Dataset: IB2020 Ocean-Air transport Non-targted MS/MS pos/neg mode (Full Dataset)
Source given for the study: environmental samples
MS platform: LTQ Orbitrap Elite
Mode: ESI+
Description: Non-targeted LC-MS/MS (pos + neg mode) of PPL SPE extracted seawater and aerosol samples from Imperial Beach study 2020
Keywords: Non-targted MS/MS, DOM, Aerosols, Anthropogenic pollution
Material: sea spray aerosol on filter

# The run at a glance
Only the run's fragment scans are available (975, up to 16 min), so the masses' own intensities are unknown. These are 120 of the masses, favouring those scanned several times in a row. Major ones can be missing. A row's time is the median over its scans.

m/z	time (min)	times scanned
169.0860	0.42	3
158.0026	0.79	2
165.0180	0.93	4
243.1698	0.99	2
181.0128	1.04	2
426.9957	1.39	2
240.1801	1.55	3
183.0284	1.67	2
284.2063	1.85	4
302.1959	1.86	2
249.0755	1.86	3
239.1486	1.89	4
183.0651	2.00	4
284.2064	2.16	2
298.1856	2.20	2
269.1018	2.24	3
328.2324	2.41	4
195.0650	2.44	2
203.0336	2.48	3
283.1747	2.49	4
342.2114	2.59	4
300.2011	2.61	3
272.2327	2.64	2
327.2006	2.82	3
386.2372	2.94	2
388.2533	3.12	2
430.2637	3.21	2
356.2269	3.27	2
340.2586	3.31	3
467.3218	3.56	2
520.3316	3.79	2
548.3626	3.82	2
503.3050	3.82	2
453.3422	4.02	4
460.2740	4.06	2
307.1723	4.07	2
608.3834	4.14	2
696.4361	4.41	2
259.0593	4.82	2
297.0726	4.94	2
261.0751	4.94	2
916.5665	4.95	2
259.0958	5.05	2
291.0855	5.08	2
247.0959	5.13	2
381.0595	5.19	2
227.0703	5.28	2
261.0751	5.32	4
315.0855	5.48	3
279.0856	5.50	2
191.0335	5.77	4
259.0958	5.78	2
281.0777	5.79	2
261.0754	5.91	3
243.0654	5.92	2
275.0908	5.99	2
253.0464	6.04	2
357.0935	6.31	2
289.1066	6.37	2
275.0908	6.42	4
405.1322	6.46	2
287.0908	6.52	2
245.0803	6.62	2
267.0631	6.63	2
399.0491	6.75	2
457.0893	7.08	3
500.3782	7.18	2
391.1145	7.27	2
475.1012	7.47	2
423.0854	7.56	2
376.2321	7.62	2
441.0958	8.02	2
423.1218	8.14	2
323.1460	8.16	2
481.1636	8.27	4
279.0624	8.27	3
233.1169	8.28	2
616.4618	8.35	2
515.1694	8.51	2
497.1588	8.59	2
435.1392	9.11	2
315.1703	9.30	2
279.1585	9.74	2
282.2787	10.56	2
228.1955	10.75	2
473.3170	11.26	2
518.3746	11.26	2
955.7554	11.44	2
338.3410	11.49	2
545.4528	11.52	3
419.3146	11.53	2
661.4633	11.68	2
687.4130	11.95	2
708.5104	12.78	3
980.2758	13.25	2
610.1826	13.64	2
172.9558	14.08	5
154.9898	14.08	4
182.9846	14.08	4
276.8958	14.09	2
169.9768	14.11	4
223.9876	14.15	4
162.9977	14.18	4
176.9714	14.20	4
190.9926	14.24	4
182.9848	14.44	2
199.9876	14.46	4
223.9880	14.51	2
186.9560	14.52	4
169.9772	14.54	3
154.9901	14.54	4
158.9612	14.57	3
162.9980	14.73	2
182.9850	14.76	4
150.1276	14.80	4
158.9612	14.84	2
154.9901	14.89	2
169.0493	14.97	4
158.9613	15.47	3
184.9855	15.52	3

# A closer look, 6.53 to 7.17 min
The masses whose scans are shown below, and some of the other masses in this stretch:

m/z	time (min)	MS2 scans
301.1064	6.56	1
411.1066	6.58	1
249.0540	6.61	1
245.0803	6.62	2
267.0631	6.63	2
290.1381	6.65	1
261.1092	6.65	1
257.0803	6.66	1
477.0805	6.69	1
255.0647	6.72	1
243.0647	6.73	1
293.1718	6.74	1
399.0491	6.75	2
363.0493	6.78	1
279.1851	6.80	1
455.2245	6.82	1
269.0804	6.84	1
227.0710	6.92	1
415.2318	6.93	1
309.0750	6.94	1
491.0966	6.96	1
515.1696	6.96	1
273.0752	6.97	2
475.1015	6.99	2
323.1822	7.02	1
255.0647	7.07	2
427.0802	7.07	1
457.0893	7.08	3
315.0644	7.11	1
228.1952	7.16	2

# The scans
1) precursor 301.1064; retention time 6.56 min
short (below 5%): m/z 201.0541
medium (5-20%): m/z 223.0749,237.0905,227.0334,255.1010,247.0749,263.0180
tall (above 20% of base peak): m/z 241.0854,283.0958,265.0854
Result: Composition C17H17O5+; not identified further. Confidence 0.99.
Annotated peaks:
- 201.0541: C12H9O3+
- 223.0749: C15H11O2+ loss of C2H6O3
- 227.0334: C13H7O4+ loss of C4H10O
- 237.0905: C16H13O2+ loss of CH2O2 + H2O
- 241.0854: C15H13O3+ loss of C2H4O2
- 247.0749: C17H11O2+ loss of 3 H2O
- 255.1010: C16H15O3+ loss of CH2O2
- 265.0854: C17H13O3+ loss of 2 H2O
- 283.0958: C17H15O4+ loss of H2O
Ranked candidates for C17H16O5 [M+H]+:
- O=C(O)C=Cc1ccc(O)c(O)c1CCc1ccc(O)cc1: 0.06
- O=C1CC(c2ccc(O)c(O)c2)C(Cc2ccc(O)cc2)O1 (in silico): 0.04
- not listed: 0.90

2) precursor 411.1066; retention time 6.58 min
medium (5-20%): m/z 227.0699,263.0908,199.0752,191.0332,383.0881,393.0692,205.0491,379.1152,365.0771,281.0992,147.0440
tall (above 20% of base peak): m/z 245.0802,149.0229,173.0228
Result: Ion C22H19O8+, likely [M+H]+ of C22H18O8; structure open. Confidence 0.85. Likely class: Coumarins and derivatives.
Annotated peaks:
- 147.0440: C9H7O2+
- 149.0229: C8H5O3+
- 191.0332: C10H7O4+
- 199.0752: C13H11O2+
- 205.0491: C11H9O4+
- 227.0699: C14H11O3+
- 245.0802: C14H13O4+
- 263.0908: C14H15O5+

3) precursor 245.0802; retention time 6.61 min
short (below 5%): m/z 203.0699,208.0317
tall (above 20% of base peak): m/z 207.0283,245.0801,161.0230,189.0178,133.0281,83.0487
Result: Ion C14H13O4+, likely [M+H]+ of C14H12O4; structure open. Confidence 0.99. Likely class: Coumarins and derivatives.
Annotated peaks:
- 83.0487: C5H7O+
- 133.0281: C8H5O2+
- 161.0230: C9H5O3+ loss of C5H8O
- 203.0699: C12H11O3+ loss of C2H2O
- 245.0801: C14H13O4+ precursor
Ranked candidates for C14H12O4 [M+H]+:
- CC1(C)CC(=O)c2c(ccc3ccc(=O)oc23)O1 (in silico): 0.12
- Graveolone, CC1(C)CC(=O)c2cc3ccc(=O)oc3cc2O1: 0.06
- 2,2-dimethyl-3H-pyrano[2,3-f]chromene-4,8-dione, CC1(C)CC(=O)c2ccc3oc(=O)ccc3c2O1: 0.04
- not listed: 0.78

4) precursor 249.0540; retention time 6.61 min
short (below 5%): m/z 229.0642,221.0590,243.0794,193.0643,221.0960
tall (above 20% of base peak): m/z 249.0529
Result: Tentative composition C16H9O3+. This ion alone may not settle the call.

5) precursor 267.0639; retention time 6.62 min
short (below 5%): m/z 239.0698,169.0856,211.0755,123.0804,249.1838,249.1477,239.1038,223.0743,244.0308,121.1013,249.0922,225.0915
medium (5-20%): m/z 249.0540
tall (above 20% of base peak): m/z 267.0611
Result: Comes out with scan 3, and the two masses fit one molecule, C14H12O4, as [M+H]+ there and [M+Na]+ here. Without that clue: Precursor loses H2O to 249.0540, CO to 239.0698. Ranked ion formulas (unconfirmed): C16H11O4+ 0.91. If C16H11O4+: fragment formulas: 249.0540 C16H9O3+, 239.0698 C15H11O3+, 223.0743 C15H11O2+, 211.0755 C14H11O2+.

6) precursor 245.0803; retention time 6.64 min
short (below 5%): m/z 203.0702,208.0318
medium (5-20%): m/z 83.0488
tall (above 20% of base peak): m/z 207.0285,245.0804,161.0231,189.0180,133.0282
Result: Ion C14H13O4+, likely [M+H]+ of C14H12O4; structure open. Confidence 0.99. Likely class: Coumarins and derivatives.
Annotated peaks:
- 83.0488: C5H7O+
- 133.0282: C8H5O2+
- 161.0231: C9H5O3+ loss of C5H8O
- 203.0702: C12H11O3+ loss of C2H2O
- 245.0804: C14H13O4+ precursor
Ranked candidates for C14H12O4 [M+H]+:
- CC1(C)CC(=O)c2c(ccc3ccc(=O)oc23)O1 (in silico): 0.12
- Graveolone, CC1(C)CC(=O)c2cc3ccc(=O)oc3cc2O1: 0.06
- 2,2-dimethyl-3H-pyrano[2,3-f]chromene-4,8-dione, CC1(C)CC(=O)c2ccc3oc(=O)ccc3c2O1: 0.04
- not listed: 0.78

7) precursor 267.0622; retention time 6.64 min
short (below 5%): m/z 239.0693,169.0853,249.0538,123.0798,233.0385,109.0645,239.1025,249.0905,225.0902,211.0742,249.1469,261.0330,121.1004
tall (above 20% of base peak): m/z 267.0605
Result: Elutes with scan 3, and the two masses fit one molecule, C14H12O4, as [M+H]+ there and [M+Na]+ here. That would make the ion C14H12NaO4+.

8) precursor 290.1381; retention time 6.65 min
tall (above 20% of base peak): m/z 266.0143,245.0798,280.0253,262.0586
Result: Tentative composition C16H20NO4+.

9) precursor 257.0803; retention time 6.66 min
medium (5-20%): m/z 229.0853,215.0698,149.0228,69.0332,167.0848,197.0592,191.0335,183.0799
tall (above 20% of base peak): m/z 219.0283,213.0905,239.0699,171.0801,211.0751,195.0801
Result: Composition C15H13O4+; not identified further. Confidence 1.00.
Annotated peaks:
- 69.0332: C4H5O+
- 149.0228: C8H5O3+
- 167.0848: C13H11+ loss of C2H2O4
- 171.0801: C12H11O+ loss of C3H2O3
- 183.0799: C13H11O+ loss of C2H2O3
- 191.0335: C10H7O4+ loss of C5H6
- 195.0801: C14H11O+ loss of CH2O3
- 197.0592: C13H9O2+ loss of C2H4O2
- 211.0751: C14H11O2+ loss of CH2O2
- 213.0905: C14H13O2+ loss of CO2
- 215.0698: C13H11O3+ loss of C2H2O
- 229.0853: C14H13O3+ loss of CO
- 239.0699: C15H11O3+ loss of H2O

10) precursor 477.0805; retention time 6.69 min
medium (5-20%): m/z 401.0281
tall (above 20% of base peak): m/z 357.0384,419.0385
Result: Ranked ion formulas (unconfirmed): C25H17O10+ 0.85.

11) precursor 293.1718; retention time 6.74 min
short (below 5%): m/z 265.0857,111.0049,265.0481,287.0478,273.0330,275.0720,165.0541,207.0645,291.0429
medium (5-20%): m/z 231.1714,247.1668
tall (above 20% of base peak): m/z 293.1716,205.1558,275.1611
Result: Ion C15H26NaO4+, likely [M+Na]+ of C15H26O4; structure open. Confidence 0.82.
Annotated peaks:
- 111.0049: C3H4NaO3+
- 205.1558: C12H22NaO+ loss of C3H4O3
- 231.1714: C14H24NaO+ loss of CH2O3
- 247.1668: C14H24NaO2+ loss of CH2O2
- 275.1611: C15H24NaO3+ loss of H2O
- 293.1716: C15H26NaO4+ precursor

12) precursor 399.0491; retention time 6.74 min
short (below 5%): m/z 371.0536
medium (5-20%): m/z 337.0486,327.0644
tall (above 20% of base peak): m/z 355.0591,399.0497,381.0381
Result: Tentative composition C23H11O7+. Confidence 0.64.
Annotated peaks:
- 327.0644: C21H11O4+ loss of C2O3
- 399.0497: C23H11O7+ precursor

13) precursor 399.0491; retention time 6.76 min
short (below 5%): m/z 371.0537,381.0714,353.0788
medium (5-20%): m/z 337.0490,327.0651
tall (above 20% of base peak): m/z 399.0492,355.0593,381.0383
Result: Tentative composition C23H11O7+. Confidence 0.64.
Annotated peaks:
- 327.0651: C21H11O4+ loss of C2O3
- 399.0492: C23H11O7+ precursor

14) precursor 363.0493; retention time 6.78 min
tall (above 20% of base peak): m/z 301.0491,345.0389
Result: Tentative composition C20H11O7+. Confidence 0.60.

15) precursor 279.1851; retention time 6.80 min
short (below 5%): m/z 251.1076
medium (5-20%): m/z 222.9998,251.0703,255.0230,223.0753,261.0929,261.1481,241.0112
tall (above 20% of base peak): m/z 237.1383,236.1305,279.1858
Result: Ion C19H23N2+, likely [M+H]+ of C19H22N2; structure open. This scan alone may not settle the call. Confidence 0.84.
Annotated peaks:
- 236.1305: C16H16N2+•
- 237.1383: C16H17N2+ loss of C3H6
- 279.1858: C19H23N2+ precursor

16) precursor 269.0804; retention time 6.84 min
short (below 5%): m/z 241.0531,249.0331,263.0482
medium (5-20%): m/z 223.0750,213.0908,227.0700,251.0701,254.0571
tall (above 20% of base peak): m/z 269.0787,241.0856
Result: Composition C16H13O4+; not identified further. Confidence 1.00.
Annotated peaks:
- 213.0908: C14H13O2+ loss of C2O2
- 223.0750: C15H11O2+ loss of CH2O2
- 227.0700: C14H11O3+ loss of C2H2O
- 241.0856: C15H13O3+ loss of CO
- 251.0701: C16H11O3+ loss of H2O
- 254.0571: C15H10O4+•
- 269.0787: C16H13O4+ precursor

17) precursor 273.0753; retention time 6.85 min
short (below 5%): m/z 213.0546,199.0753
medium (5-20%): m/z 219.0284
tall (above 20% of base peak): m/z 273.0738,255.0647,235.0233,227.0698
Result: Ion C15H13O5+, likely [M+H]+ of C15H12O5; structure open. Confidence 0.83.
Annotated peaks:
- 199.0753: C13H11O2+ loss of C2H2O3
- 213.0546: C13H9O3+ loss of C2H4O2
- 219.0284: C11H7O5+ loss of C4H6
- 227.0698: C14H11O3+ loss of CH2O2
- 255.0647: C15H11O4+ loss of H2O
- 273.0738: C15H13O5+ precursor

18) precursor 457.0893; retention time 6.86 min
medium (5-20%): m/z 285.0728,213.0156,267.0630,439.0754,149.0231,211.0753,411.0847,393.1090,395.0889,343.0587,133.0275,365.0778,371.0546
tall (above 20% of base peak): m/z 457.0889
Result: Precursor loses CH2O2 to 411.0847.

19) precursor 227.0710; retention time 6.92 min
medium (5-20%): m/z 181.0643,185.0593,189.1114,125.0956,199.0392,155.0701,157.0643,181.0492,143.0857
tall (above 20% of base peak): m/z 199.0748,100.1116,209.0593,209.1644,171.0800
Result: Precursor loses H2O to 209.0593, CO to 199.0748, C2H2O to 185.0593, CH2O2 to 181.0643.

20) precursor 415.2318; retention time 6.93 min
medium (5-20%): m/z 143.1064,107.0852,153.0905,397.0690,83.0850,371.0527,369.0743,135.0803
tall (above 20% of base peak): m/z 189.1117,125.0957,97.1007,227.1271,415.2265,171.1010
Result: Composition C21H35O8+; not identified further. Confidence 0.96.
Annotated peaks:
- 83.0850: C6H11+
- 97.1007: C7H13+
- 107.0852: C8H11+
- 125.0957: C8H13O+
- 135.0803: C9H11O+
- 143.1064: C8H15O2+
- 153.0905: C9H13O2+
- 171.1010: C9H15O3+
- 189.1117: C9H17O4+
- 227.1271: C12H19O4+
- 415.2265: C21H35O8+ precursor

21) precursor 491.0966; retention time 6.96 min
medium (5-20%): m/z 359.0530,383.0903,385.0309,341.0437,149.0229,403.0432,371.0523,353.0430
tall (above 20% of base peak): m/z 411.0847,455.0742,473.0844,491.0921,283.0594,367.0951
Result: Composition C26H19O10+; not identified further. Confidence 0.93.
Annotated peaks:
- 149.0229: C8H5O3+
- 283.0594: C16H11O5+
- 359.0530: C21H11O6+
- 367.0951: C24H15O4+
- 383.0903: C24H15O5+
- 411.0847: C25H15O6+ loss of CH4O4
- 455.0742: C26H15O8+ loss of 2 H2O
- 473.0844: C26H17O9+ loss of H2O
- 491.0921: C26H19O10+ precursor

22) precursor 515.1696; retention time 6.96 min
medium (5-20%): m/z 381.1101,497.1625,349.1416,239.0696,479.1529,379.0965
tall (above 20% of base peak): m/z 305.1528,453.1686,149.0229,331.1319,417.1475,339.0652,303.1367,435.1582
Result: Ranked ion formulas (unconfirmed): C30H27O8+ 0.86. If C30H27O8+: assigned ions: 453.1686 C29H25O5+, 435.1582 C29H23O4+, 417.1475 C29H21O3+, 381.1101 C25H17O4+, 379.0965 C25H15O4+, 349.1416 C22H21O4+, 331.1319 C22H19O3+, 305.1528 C21H21O2+, 303.1367 C21H19O2+, 239.0696 C15H11O3+, 149.0229 C8H5O3+.

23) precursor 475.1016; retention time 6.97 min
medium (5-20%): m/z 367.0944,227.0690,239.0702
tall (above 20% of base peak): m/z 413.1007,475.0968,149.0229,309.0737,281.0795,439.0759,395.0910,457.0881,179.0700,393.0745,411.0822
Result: Ranked ion formulas (unconfirmed): C18H23N2O11S+ 0.12.

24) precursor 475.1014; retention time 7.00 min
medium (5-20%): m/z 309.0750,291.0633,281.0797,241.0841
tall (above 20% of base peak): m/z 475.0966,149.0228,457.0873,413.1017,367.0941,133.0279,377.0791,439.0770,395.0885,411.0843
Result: Precursor loses CH2O2 + H2O to 411.0843.

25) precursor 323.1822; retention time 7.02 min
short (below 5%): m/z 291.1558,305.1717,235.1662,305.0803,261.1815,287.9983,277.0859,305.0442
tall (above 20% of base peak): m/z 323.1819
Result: Ion C16H28NaO5+, likely [M+Na]+ of C16H28O5; structure open. Confidence 0.98.
Annotated peaks:
- 235.1662: C13H24NaO2+ loss of C3H4O3
- 261.1815: C15H26NaO2+ loss of CH2O3
- 291.1558: C15H24NaO4+ loss of CH4O
- 305.1717: C16H26NaO4+ loss of H2O
- 323.1819: C16H28NaO5+ precursor

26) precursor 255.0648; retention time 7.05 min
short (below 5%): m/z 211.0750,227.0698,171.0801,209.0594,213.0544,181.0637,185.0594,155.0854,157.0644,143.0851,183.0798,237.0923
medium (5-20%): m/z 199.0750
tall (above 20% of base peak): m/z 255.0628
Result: Composition C15H11O4+; not identified further. Confidence 1.00.
Annotated peaks:
- 155.0854: C12H11+ loss of C3O4
- 157.0644: C11H9O+ loss of C4H2O3
- 171.0801: C12H11O+ loss of C3O3
- 181.0637: C13H9O+ loss of C2H2O3
- 183.0798: C13H11O+ loss of C2O3
- 185.0594: C12H9O2+ loss of C3H2O2
- 199.0750: C13H11O2+ loss of C2O2
- 209.0594: C14H9O2+ loss of CH2O2
- 211.0750: C14H11O2+ loss of CO2
- 213.0544: C13H9O3+ loss of C2H2O
- 227.0698: C14H11O3+ loss of CO
- 255.0628: C15H11O4+ precursor

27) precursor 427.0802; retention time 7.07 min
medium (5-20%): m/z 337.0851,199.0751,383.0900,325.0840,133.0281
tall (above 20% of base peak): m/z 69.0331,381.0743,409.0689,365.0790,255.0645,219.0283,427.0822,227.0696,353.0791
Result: Composition C25H15O7+; not identified further. Confidence 0.99.
Annotated peaks:
- 133.0281: C8H5O2+
- 219.0283: C11H7O5+
- 325.0840: C22H13O3+
- 337.0851: C23H13O3+ loss of C2H2O4
- 353.0791: C23H13O4+ loss of C2H2O3
- 365.0790: C24H13O4+ loss of CH2O3
- 381.0743: C24H13O5+ loss of CH2O2
- 383.0900: C24H15O5+ loss of CO2
- 409.0689: C25H13O6+ loss of H2O
- 427.0822: C25H15O7+ precursor

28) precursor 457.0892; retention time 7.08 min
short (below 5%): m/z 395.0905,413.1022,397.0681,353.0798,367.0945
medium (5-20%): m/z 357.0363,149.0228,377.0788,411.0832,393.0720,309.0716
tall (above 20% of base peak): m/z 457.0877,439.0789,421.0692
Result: Composition C26H17O8+; not identified further. Confidence 0.99.
Annotated peaks:
- 149.0228: C8H5O3+
- 353.0798: C23H13O4+
- 367.0945: C24H15O4+ loss of C2H2O4
- 377.0788: C25H13O4+ loss of CH4O4
- 395.0905: C25H15O5+ loss of CH2O3
- 397.0681: C24H13O6+ loss of C2H4O2
- 411.0832: C25H15O6+ loss of CH2O2
- 413.1022: C25H17O6+ loss of CO2
- 439.0789: C26H15O7+ loss of H2O
- 457.0877: C26H17O8+ precursor

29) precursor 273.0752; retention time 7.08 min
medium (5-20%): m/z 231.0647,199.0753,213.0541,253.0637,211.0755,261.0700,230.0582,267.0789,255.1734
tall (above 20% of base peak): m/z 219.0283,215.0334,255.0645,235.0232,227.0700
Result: Ion C15H13O5+, likely [M+H]+ of C15H12O5; structure open. Confidence 0.84.
Annotated peaks:
- 199.0753: C13H11O2+ loss of C2H2O3
- 211.0755: C14H11O2+ loss of CH2O3
- 213.0541: C13H9O3+ loss of C2H4O2
- 215.0334: C12H7O4+ loss of C3H6O
- 219.0283: C11H7O5+ loss of C4H6
- 227.0700: C14H11O3+ loss of CH2O2
- 231.0647: C13H11O4+ loss of C2H2O
- 255.0645: C15H11O4+ loss of H2O

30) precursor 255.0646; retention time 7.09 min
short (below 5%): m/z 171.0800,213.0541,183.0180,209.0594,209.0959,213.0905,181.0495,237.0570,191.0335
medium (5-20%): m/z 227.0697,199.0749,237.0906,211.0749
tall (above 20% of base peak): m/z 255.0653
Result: Composition C15H11O4+; not identified further. Confidence 1.00.
Annotated peaks:
- 171.0800: C12H11O+ loss of C3O3
- 191.0335: C10H7O4+ loss of C5H4
- 199.0749: C13H11O2+ loss of C2O2
- 209.0594: C14H9O2+ loss of CH2O2
- 211.0749: C14H11O2+ loss of CO2
- 213.0541: C13H9O3+ loss of C2H2O
- 227.0697: C14H11O3+ loss of CO
- 255.0653: C15H11O4+ precursor

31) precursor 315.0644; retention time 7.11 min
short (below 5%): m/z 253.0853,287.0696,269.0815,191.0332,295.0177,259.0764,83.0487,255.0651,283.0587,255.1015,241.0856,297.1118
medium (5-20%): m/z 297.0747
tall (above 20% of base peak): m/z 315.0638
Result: Tentative composition C20H11O4+.

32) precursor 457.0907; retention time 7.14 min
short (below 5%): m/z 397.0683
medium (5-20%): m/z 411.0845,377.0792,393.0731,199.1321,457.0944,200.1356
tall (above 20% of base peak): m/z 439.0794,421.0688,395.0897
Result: Composition C26H17O8+; not identified further. Confidence 0.99.
Annotated peaks:
- 377.0792: C25H13O4+ loss of CH4O4
- 393.0731: C25H13O5+ loss of CH2O2 + H2O
- 395.0897: C25H15O5+ loss of CH2O3
- 397.0683: C24H13O6+ loss of C2H4O2
- 411.0845: C25H15O6+ loss of CH2O2
- 439.0794: C26H15O7+ loss of H2O
- 457.0944: C26H17O8+ precursor

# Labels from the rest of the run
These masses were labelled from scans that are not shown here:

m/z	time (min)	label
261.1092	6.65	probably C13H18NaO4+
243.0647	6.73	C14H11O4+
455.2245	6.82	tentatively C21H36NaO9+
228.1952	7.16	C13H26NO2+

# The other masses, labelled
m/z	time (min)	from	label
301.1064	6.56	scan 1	C17H17O5+
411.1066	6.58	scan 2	probably C22H18O8 [M+H]+
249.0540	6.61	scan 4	tentatively C16H9O3+
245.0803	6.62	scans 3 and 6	probably C14H12O4 [M+H]+
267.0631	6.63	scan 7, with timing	probably [M+Na]+ of the molecule that gives 245.0803 (C14H12O4)
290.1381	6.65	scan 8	tentatively C16H20NO4+
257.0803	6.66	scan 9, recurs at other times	C15H13O4+ (perhaps background, or a peak's tail)
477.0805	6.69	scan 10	not assigned
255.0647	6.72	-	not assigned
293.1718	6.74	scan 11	probably C15H26O4 [M+Na]+
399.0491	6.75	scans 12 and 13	tentatively C23H11O7+
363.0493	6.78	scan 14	tentatively C20H11O7+
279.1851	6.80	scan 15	probably C19H22N2 [M+H]+
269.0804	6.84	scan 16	C16H13O4+
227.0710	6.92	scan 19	not assigned
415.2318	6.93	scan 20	C21H35O8+
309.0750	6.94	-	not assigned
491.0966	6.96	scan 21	C26H19O10+
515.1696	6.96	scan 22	not assigned
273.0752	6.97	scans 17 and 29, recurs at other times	probably C15H12O5 [M+H]+ (perhaps background, or a peak's tail)
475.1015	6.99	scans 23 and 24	not assigned
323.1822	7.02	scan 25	probably C16H28O5 [M+Na]+
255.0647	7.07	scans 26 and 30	C15H11O4+
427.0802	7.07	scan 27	C25H15O7+
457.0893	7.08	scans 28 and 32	C26H17O8+
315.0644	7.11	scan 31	tentatively C20H11O4+

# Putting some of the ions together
- At 6.62 min, 2 masses probably come from one molecule, C14H12O4: 245.0803 [M+H]+ and 267.0631 [M+Na]+.